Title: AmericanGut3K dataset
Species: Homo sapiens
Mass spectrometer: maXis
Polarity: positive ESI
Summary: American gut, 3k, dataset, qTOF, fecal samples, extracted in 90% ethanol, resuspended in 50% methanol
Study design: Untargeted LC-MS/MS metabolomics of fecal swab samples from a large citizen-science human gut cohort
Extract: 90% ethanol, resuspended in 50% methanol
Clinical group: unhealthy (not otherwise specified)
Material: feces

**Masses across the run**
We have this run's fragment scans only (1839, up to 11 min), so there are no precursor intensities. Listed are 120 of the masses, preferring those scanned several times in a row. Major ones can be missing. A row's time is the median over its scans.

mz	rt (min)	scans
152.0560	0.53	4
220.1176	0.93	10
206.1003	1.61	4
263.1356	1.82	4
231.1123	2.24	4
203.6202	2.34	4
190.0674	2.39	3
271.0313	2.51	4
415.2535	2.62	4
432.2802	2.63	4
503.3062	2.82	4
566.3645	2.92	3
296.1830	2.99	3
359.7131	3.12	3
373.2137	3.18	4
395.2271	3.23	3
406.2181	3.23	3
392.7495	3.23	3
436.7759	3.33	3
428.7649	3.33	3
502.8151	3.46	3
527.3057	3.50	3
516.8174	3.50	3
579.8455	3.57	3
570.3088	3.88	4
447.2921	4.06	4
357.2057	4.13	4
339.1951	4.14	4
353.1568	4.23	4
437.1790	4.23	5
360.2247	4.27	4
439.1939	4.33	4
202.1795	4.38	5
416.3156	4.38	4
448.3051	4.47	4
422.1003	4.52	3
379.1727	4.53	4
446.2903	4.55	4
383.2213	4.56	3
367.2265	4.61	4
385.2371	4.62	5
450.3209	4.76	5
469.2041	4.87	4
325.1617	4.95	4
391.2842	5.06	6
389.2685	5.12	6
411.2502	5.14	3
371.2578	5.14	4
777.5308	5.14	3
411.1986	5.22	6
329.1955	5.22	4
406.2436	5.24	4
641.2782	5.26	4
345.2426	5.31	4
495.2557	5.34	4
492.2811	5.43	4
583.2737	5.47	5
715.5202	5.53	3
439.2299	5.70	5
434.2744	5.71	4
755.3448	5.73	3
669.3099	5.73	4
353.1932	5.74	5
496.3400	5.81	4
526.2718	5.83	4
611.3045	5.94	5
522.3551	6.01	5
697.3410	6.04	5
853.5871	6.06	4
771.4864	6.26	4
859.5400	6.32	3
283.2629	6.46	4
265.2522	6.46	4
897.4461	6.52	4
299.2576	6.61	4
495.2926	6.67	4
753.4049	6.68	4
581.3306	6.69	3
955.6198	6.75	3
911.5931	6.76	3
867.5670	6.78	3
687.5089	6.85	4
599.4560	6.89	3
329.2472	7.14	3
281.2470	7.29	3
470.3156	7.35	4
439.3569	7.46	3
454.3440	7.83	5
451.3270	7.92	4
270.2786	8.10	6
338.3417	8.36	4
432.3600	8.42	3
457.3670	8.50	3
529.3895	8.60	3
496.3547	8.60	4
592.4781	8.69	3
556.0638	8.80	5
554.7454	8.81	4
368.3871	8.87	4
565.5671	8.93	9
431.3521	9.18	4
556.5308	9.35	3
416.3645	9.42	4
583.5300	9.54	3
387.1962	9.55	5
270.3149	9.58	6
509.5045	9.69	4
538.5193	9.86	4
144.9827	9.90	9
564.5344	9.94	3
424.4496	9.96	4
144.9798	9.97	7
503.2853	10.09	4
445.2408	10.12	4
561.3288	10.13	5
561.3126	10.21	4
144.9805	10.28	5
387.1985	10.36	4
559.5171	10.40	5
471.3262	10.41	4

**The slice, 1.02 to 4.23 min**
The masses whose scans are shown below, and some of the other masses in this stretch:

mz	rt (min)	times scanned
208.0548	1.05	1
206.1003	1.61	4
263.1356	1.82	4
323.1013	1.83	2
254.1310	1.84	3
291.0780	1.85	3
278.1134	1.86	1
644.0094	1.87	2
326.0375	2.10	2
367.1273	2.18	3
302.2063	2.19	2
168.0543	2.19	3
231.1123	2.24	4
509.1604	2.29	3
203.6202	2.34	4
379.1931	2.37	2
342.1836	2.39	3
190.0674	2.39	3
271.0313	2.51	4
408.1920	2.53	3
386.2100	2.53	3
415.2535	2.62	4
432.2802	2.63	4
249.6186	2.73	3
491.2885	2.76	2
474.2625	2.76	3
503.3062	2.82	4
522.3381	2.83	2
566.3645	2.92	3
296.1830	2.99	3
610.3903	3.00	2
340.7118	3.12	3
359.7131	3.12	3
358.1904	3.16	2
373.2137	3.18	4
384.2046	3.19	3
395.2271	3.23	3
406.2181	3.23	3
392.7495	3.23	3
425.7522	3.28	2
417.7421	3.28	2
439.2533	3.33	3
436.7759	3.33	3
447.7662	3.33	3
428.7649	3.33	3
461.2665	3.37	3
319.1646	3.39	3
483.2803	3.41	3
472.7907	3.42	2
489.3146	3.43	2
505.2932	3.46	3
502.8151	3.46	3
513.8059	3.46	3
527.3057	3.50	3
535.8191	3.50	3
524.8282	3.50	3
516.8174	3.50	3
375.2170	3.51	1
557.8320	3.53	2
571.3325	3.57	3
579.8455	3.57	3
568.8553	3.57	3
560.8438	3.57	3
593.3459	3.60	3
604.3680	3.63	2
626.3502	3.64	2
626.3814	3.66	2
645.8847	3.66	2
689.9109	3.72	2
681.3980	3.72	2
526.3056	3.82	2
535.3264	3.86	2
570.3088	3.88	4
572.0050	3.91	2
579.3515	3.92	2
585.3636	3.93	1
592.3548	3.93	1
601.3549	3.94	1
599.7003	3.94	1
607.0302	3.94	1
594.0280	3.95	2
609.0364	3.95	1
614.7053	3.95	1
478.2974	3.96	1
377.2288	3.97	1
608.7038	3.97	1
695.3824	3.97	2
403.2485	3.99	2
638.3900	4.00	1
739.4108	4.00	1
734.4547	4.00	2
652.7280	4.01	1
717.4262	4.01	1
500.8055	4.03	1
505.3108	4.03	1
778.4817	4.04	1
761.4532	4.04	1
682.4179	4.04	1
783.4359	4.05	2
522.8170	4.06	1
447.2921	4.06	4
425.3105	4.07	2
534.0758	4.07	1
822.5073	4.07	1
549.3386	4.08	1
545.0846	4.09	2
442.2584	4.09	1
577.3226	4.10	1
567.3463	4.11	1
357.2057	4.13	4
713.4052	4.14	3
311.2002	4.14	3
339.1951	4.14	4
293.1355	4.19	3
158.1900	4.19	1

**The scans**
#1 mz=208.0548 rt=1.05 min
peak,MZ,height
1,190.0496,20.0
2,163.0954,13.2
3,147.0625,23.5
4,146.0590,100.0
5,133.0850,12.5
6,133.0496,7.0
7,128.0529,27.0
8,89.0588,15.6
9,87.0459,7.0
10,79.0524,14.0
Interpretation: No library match. No formula scored well.

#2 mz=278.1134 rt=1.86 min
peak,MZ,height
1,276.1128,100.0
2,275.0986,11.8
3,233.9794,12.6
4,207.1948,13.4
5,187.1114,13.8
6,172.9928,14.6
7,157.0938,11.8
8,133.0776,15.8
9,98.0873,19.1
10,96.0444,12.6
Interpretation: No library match. No formula scored well. By mass alone: 96.0444 C5H6NO+.

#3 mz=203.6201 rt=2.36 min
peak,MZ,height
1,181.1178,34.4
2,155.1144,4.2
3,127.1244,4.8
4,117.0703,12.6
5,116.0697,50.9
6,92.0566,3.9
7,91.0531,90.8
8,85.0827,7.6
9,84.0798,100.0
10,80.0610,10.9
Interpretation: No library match. No formula scored well.

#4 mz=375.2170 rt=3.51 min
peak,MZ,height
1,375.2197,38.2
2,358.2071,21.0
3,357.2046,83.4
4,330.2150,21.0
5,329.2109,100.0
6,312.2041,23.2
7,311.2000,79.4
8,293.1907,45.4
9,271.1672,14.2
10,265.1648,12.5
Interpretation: C22H31O5+; most likely C22H30O5 as [M+H]+. No structure assigned. A better scan would help confirm this. (p = 0.75).
Annotated peaks:
  271.1672 C18H23O2+
  311.2000 C21H27O2+ loss of CH2O2 + H2O
  329.2109 C21H29O3+ loss of CH2O2
  357.2046 C22H29O4+ loss of H2O

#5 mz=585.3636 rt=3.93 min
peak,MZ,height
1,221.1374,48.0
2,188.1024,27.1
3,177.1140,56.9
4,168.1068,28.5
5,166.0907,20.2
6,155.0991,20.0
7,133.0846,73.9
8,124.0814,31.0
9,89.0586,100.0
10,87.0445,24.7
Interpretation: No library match. No formula scored well. By mass alone: 89.0586 C4H9O2+.

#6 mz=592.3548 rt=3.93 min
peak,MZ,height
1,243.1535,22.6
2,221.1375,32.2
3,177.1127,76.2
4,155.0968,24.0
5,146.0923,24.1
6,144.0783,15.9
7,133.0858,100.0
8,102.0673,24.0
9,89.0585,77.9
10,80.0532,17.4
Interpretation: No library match. No formula scored well. By mass alone: 133.0858 C6H13O3+, 89.0585 C4H9O2+.

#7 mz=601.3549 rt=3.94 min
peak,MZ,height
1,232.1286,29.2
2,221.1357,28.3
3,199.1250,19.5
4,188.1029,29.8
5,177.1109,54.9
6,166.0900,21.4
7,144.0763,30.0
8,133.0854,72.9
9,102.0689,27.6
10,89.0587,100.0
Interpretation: Ion formula probably C38H49O6+. A better scan would help confirm this.

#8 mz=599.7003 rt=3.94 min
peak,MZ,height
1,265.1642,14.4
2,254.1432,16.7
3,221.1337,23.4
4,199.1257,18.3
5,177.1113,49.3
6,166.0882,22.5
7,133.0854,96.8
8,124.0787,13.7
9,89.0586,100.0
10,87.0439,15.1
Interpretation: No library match. No formula scored well. By mass alone: 133.0854 C6H13O3+, 89.0586 C4H9O2+, 87.0439 C4H7O2+.

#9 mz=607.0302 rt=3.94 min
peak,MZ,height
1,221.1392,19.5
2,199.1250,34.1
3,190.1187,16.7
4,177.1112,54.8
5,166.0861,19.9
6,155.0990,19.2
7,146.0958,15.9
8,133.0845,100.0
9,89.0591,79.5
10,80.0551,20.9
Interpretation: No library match. No formula scored well. By mass alone: 166.0861 C9H12NO2+, 146.0958 C10H12N+, 89.0591 C4H9O2+.

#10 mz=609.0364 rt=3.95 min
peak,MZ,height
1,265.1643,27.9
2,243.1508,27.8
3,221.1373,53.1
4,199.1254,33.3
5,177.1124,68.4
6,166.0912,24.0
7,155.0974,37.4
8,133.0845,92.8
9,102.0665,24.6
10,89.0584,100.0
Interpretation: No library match. No formula scored well.

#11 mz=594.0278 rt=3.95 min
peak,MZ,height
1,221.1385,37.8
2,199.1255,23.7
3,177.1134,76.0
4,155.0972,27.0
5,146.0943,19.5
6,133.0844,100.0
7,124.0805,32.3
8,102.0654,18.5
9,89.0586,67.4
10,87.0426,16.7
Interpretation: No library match. No formula scored well. By mass alone: 102.0654 C3H8N3O+, 89.0586 C4H9O2+.

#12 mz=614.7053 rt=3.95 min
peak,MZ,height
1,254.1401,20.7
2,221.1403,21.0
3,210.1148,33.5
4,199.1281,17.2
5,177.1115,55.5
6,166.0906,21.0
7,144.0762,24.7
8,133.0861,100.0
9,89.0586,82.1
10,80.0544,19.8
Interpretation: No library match. No formula scored well. By mass alone: 144.0762 C5H10N3O2+, 89.0586 C4H9O2+.

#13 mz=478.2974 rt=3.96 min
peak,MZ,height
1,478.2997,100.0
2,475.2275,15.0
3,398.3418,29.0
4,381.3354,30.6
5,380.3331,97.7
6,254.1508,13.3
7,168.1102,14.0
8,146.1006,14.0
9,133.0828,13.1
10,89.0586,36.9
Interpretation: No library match. No formula scored well. By mass alone: 89.0586 C4H9O2+.

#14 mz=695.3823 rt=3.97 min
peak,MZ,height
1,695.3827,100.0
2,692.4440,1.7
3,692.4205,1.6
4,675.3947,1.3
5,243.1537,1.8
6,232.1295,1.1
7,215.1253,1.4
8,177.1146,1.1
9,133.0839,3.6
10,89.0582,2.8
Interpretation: Ion formula probably C31H60NaO15+. This ion alone may not settle the call.

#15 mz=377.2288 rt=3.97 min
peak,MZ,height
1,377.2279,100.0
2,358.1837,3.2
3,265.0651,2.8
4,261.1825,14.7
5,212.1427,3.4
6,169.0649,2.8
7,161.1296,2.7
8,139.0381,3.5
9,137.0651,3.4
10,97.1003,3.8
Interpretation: Ion formula probably C20H34NaO5+.

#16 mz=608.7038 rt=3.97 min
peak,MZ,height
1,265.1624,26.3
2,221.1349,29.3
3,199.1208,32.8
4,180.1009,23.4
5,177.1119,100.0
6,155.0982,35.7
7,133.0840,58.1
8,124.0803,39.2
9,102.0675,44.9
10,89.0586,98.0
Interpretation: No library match. No formula scored well. By mass alone: 89.0586 C4H9O2+.

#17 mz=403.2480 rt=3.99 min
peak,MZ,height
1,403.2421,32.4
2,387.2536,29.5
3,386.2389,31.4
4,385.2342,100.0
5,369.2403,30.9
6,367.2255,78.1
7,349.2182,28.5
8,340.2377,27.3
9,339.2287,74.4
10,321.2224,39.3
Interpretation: [M+H]+ of C24H34O5; a weak lead is Dehydrocholic acid, CC(CCC(=O)O)C1CCC2C3C(=O)CC4CC(=O)CCC4(C)C3CC(=O)C12C or something close to it. (p = 0.69). Likely class: Steroids and steroid derivatives.
Chance of each structure for C24H34O5 [M+H]+:
  Dehydrocholic acid, CC(CCC(=O)O)C1CCC2C3C(=O)CC4CC(=O)CCC4(C)C3CC(=O)C12C (0.28)
  CC(CCC(=O)O)C1CCC2C3CC(=O)C4CC(=O)CCC4(C)C3CC(=O)C12C (0.11)
  not listed (0.61)
Annotated peaks:
  339.2287 C23H31O2+ loss of CH2O2 + H2O
  340.2377 C23H32O2+•
  367.2255 C24H31O3+ loss of 2 H2O
  385.2342 C24H33O4+ loss of H2O
  403.2421 C24H35O5+ (precursor)

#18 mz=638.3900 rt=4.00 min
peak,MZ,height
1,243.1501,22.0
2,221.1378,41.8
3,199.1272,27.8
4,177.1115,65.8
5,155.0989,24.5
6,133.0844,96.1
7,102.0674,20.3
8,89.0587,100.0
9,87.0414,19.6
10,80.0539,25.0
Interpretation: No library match. No formula scored well. By mass alone: 89.0587 C4H9O2+.

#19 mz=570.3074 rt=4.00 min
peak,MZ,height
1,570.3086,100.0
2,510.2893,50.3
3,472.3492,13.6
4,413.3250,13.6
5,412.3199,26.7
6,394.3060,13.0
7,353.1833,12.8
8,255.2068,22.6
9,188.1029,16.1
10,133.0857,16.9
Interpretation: Ion formula C29H48NO8S+; adduct and structure open. A better scan would help confirm this.

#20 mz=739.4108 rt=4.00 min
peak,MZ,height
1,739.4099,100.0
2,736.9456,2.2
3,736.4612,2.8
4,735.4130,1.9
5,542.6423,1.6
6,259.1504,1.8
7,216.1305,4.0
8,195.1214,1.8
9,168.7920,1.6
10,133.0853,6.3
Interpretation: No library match. No formula scored well. By mass alone: 133.0853 C6H13O3+.

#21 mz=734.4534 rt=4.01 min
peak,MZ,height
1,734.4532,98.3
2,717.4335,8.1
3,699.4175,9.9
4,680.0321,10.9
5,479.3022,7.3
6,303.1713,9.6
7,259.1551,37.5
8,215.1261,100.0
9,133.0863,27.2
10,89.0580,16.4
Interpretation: Ion formula C33H68NO16+; adduct and structure open. A better scan would help confirm this. (p = 0.93).
Annotated peaks:
  215.1261 C11H19O4+
  259.1551 C16H21NO2+•
  734.4532 C33H68NO16+ (precursor)

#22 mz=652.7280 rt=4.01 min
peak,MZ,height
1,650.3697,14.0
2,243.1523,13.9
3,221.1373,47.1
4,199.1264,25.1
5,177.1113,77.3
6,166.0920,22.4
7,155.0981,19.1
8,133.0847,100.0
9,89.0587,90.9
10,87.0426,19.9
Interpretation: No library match. No formula scored well. By mass alone: 89.0587 C4H9O2+.

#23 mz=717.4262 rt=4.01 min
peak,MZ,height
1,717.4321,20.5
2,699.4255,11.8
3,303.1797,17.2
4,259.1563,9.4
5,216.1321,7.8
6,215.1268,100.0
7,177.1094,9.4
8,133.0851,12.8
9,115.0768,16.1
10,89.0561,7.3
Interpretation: C33H65O16+; most likely C33H64O16 as [M+H]+. No structure assigned. A better scan would help confirm this. (p = 0.89).
Chance of each structure for C33H64O16 [M+H]+:
  O=C(O)CCCCCCCC(=O)OCCOCCOCCOCCOCCOCCOCCOCCOCCOCCOCCOCCO (in silico) (0.07)
  O=C(CCCCCCCC(=O)OCCOCCOCCOCCOCCOCCO)OCCOCCOCCOCCOCCOCCO (in silico) (0.03)
  not listed (0.90)
Annotated peaks:
  133.0851 C6H13O3+
  215.1268 C11H19O4+
  303.1797 C15H27O6+

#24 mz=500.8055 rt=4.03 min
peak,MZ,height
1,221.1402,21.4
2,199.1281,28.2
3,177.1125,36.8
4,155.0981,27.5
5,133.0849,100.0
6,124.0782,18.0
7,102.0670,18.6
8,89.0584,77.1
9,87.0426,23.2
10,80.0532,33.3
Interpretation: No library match. No formula scored well.

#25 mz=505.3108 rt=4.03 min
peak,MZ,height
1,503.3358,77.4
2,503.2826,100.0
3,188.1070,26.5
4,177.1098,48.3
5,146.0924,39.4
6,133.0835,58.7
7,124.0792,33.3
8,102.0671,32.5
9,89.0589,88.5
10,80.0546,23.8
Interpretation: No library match. No formula scored well. By mass alone: 89.0589 C4H9O2+.

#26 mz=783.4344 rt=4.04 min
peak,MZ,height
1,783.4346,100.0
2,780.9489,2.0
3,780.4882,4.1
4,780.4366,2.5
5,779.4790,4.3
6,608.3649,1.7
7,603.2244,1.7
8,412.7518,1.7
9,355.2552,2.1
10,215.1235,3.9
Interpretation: Ion formula C35H68NaO17+; adduct and structure open. This ion alone may not settle the call.

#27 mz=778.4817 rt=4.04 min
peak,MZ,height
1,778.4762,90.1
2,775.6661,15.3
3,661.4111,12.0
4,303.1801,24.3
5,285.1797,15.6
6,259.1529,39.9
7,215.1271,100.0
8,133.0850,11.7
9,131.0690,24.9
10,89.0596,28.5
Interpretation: C35H72NO17+; most likely C35H68O17 as [M+NH4]+. No structure assigned. A better scan would help confirm this. (p = 0.85).
Chance of each structure for C35H68O17 [M+NH4]+:
  O=C(O)CCCCCCCC(=O)OCCOCCOCCOCCOCCOCCOCCOCCOCCOCCOCCOCCOCCO (in silico) (0.17)
  not listed (0.83)
Annotated peaks:
  89.0596 C4H9O2+
  131.0690 C6H11O3+
  133.0850 C6H13O3+
  215.1271 C11H19O4+
  259.1529 C13H23O5+
  303.1801 C15H27O6+
  661.4111 C34H61O12+
  778.4762 C35H72NO17+ (precursor)

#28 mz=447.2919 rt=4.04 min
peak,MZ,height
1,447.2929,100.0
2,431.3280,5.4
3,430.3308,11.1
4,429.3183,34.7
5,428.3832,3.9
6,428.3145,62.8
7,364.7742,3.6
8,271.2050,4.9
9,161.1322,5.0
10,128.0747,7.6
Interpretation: Ion formula probably C21H44NaO8+. This ion alone may not settle the call.

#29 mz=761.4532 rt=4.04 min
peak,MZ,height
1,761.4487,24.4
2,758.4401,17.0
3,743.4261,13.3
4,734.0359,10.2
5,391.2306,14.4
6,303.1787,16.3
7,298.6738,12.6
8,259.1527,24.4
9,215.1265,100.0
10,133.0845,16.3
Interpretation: Comes out with scan 27, and the two masses fit one molecule, C35H68O17, as [M+NH4]+ there and [M+H]+ here. So this ion is probably C35H69O17+.
Chance of each structure for C35H68O17 [M+H]+:
  O=C(O)CCCCCCCC(=O)OCCOCCOCCOCCOCCOCCOCCOCCOCCOCCOCCOCCOCCO (in silico) (0.15)
  not listed (0.85)
Annotated peaks:
  133.0845 C6H13O3+
  215.1265 C11H19O4+
  259.1527 C13H23O5+
  303.1787 C15H27O6+
  391.2306 C19H35O8+
  761.4487 C35H69O17+ (precursor)

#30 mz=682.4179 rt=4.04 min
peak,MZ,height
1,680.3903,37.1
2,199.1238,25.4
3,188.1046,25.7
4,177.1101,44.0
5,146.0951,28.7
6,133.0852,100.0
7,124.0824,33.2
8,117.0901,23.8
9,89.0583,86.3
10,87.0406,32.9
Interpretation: Ion formula probably C29H64NO16+. This spectrum alone may not be enough to confirm it.

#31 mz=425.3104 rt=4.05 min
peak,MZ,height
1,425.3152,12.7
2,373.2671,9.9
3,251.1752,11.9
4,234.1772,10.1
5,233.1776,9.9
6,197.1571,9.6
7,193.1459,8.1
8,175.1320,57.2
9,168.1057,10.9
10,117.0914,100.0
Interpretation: [M+H]+ of C21H44O8, probably PPG (7), CC(O)COC(C)COC(C)COC(C)COC(C)COC(C)COC(C)CO. (p = 0.83).
Chance of each structure for C21H44O8 [M+H]+:
  PPG (7), CC(O)COC(C)COC(C)COC(C)COC(C)COC(C)COC(C)CO (0.83)
  not listed (0.17)
Annotated peaks:
  117.0914 C6H13O2+
  175.1320 C9H19O3+

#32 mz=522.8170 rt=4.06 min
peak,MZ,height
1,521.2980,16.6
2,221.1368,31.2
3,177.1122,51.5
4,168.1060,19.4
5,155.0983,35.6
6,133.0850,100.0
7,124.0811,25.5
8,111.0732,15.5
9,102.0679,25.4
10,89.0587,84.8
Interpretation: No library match. No formula scored well. By mass alone: 89.0587 C4H9O2+.

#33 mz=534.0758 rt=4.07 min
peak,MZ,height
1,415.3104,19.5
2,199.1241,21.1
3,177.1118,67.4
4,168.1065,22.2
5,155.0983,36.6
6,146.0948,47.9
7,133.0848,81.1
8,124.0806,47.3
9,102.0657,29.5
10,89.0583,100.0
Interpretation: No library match. No formula scored well. By mass alone: 102.0657 C3H8N3O+.

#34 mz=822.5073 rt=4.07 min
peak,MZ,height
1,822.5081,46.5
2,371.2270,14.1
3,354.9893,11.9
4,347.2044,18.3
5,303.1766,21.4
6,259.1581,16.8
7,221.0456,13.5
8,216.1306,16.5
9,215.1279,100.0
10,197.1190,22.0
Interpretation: Ion formula probably C37H76NO18+. A better scan would help confirm this.

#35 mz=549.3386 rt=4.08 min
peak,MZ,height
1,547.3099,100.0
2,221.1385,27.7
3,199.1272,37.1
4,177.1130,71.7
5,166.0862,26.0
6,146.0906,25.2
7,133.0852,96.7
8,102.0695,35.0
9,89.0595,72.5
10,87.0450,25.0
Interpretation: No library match. No formula scored well. By mass alone: 166.0862 C9H12NO2+, 133.0852 C6H13O3+, 89.0595 C4H9O2+.

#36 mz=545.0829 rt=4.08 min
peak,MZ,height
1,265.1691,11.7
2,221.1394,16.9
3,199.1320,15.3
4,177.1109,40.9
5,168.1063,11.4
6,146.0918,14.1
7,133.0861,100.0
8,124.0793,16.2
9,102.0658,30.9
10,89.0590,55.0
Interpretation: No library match. No formula scored well. By mass alone: 146.0918 C5H12N3O2+, 102.0658 C3H8N3O+, 89.0590 C4H9O2+.

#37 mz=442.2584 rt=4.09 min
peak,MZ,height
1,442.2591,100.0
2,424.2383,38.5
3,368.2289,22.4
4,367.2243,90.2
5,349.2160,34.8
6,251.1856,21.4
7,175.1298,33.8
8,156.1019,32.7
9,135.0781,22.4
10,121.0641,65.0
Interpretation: Ion formula probably C26H36NO5+.

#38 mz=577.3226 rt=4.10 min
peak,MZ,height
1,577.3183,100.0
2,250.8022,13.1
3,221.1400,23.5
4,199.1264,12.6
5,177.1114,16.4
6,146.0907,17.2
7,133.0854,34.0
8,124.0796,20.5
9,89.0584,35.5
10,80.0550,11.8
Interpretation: Ion formula probably C28H49O12+. A better scan would help confirm this.

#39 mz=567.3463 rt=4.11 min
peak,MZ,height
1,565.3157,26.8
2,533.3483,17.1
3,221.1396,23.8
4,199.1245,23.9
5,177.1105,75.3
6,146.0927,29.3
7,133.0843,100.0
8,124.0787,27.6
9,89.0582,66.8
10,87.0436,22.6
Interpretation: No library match. No formula scored well. By mass alone: 87.0436 C4H7O2+.

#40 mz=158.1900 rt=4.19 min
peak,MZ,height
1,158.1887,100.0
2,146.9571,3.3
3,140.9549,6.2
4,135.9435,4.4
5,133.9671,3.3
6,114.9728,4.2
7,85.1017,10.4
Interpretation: Ion formula probably C10H24N+.

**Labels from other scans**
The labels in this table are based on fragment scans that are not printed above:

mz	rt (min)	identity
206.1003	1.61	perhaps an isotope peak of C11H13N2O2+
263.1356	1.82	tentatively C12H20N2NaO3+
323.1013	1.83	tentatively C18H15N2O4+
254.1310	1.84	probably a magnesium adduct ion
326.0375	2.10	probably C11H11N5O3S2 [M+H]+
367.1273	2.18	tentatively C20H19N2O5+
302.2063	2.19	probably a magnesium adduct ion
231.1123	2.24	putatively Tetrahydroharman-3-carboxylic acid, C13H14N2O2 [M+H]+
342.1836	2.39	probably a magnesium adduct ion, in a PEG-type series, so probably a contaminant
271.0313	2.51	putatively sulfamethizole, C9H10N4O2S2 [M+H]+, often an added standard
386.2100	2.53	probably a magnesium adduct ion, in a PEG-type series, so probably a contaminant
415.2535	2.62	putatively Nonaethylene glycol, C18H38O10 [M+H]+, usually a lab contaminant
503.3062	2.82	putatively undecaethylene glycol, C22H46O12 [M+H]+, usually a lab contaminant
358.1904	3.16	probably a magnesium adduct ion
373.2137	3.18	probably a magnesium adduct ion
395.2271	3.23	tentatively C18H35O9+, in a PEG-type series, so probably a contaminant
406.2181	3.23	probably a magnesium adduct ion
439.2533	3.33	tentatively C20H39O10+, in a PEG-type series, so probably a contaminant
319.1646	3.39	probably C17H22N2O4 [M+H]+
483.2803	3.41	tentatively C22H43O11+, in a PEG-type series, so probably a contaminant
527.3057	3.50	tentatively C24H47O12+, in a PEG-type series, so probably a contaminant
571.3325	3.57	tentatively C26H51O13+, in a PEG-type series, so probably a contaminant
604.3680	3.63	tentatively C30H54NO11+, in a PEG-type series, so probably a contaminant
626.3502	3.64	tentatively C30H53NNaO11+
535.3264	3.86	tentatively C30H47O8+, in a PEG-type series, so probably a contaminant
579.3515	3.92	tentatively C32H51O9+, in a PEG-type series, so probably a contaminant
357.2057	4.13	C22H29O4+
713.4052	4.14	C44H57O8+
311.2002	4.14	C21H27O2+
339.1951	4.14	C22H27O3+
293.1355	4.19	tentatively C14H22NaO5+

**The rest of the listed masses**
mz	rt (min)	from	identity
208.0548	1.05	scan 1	no label
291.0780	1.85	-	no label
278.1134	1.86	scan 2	no label
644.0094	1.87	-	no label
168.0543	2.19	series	likely a PEG-type polymer or detergent, in a series with steps of C2H4O
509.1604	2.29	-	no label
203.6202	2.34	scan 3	no label
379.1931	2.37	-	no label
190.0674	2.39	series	likely a PEG-type polymer or detergent, in a series with steps of C2H4O
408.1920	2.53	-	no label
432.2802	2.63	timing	probably [M+NH4]+ of the molecule that gives 415.2535 (putatively Nonaethylene glycol), usually a lab contaminant
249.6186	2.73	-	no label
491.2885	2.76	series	likely a PEG-type polymer or detergent, in a series with steps of C2H4O
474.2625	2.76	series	likely a PEG-type polymer or detergent, in a series with steps of C2H4O
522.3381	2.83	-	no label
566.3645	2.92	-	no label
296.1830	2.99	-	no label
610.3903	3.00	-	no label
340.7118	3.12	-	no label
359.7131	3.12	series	likely a PEG-type polymer or detergent, in a series with steps of C2H4O
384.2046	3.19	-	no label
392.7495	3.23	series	likely a PEG-type polymer or detergent, in a series with steps of C2H4O
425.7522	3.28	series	likely a PEG-type polymer or detergent, in a series with steps of C2H4O
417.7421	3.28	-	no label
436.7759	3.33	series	likely a PEG-type polymer or detergent, in a series with steps of C2H4O
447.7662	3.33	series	likely a PEG-type polymer or detergent, in a series with steps of C2H4O
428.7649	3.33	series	likely a PEG-type polymer or detergent, in a series with steps of C2H4O
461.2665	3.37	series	likely a PEG-type polymer or detergent, in a series with steps of C2H4O
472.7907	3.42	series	likely a PEG-type polymer or detergent, in a series with steps of C2H4O
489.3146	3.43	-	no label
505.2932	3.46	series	likely a PEG-type polymer or detergent, in a series with steps of C2H4O
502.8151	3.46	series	likely a PEG-type polymer or detergent, in a series with steps of C2H4O
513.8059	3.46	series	likely a PEG-type polymer or detergent, in a series with steps of C2H4O
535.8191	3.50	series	likely a PEG-type polymer or detergent, in a series with steps of C2H4O
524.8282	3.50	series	likely a PEG-type polymer or detergent, in a series with steps of C2H4O
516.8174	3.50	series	likely a PEG-type polymer or detergent, in a series with steps of C2H4O
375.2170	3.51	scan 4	probably C22H30O5 [M+H]+
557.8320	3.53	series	likely a PEG-type polymer or detergent, in a series with steps of C2H4O
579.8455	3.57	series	likely a PEG-type polymer or detergent, in a series with steps of C2H4O
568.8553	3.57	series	likely a PEG-type polymer or detergent, in a series with steps of C2H4O
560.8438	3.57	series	likely a PEG-type polymer or detergent, in a series with steps of C2H4O
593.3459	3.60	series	likely a PEG-type polymer or detergent, in a series with steps of C2H4O
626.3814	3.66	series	likely a PEG-type polymer or detergent, in a series with steps of C2H4O
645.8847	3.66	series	likely a PEG-type polymer or detergent, in a series with steps of C2H4O
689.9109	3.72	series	likely a PEG-type polymer or detergent, in a series with steps of C2H4O
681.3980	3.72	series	likely a PEG-type polymer or detergent, in a series with steps of C2H4O
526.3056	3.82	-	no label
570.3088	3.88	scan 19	probably C29H48NO8S+
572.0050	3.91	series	likely a PEG-type polymer or detergent, in a series with steps of C2H4O
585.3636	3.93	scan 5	no label
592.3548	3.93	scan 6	no label
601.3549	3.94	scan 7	tentatively C38H49O6+, in a PEG-type series, so probably a contaminant
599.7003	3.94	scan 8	no label
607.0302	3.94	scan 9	no label
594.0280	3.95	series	likely a PEG-type polymer or detergent, in a series with steps of C2H4O
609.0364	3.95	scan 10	no label
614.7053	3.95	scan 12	no label
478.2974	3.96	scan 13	no label
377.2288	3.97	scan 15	tentatively C20H34NaO5+
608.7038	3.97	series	likely a PEG-type polymer or detergent, in a series with steps of C2H4O
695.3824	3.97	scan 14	tentatively C31H60NaO15+, in a PEG-type series, so probably a contaminant
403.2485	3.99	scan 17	tentatively Dehydrocholic acid or an isomer, C24H34O5 [M+H]+, though it lies in a PEG-type series
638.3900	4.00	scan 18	no label
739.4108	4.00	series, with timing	probably [M+Na]+ of the molecule that gives 717.4262 (C33H64O16)
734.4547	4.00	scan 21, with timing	probably [M+NH4]+ of the molecule that gives 717.4262 (C33H64O16)
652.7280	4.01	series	likely a PEG-type polymer or detergent, in a series with steps of C2H4O
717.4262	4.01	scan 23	probably C33H64O16 [M+H]+
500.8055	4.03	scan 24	no label
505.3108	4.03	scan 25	no label
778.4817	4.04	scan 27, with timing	probably [M+NH4]+ of the molecule that gives 761.4532 (C35H68O17)
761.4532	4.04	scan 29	probably C35H68O17 [M+H]+
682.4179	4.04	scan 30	tentatively C29H64NO16+
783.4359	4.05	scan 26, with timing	probably [M+Na]+ of the molecule that gives 761.4532 (C35H68O17)
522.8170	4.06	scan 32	no label
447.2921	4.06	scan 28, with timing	probably [M+Na]+ of the molecule that gives 425.3105 (likely PPG (7)), usually a lab contaminant
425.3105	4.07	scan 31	likely PPG (7), C21H44O8 [M+H]+, usually a lab contaminant
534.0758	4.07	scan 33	no label
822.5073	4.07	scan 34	tentatively C37H76NO18+
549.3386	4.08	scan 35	no label
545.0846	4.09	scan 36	no label
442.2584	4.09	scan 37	tentatively C26H36NO5+
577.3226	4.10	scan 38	tentatively C28H49O12+
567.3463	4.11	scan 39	no label
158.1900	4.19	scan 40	tentatively C10H24N+

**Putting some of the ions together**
- At 2.62 min, 2 masses probably come from one molecule, putatively Nonaethylene glycol (C18H38O10), usually a lab contaminant: 415.2535 [M+H]+ and 432.2802 [M+NH4]+.
- At 4.01 min, 3 masses probably come from one molecule, C33H64O16: 717.4262 [M+H]+, 739.4108 [M+Na]+ and 734.4547 [M+NH4]+.
- At 4.04 min, 3 masses probably come from one molecule, C35H68O17: 761.4532 [M+H]+, 783.4359 [M+Na]+ and 778.4817 [M+NH4]+.
- At 4.07 min, 2 masses probably come from one molecule, likely PPG (7) (C21H44O8), usually a lab contaminant: 425.3105 [M+H]+ and 447.2921 [M+Na]+.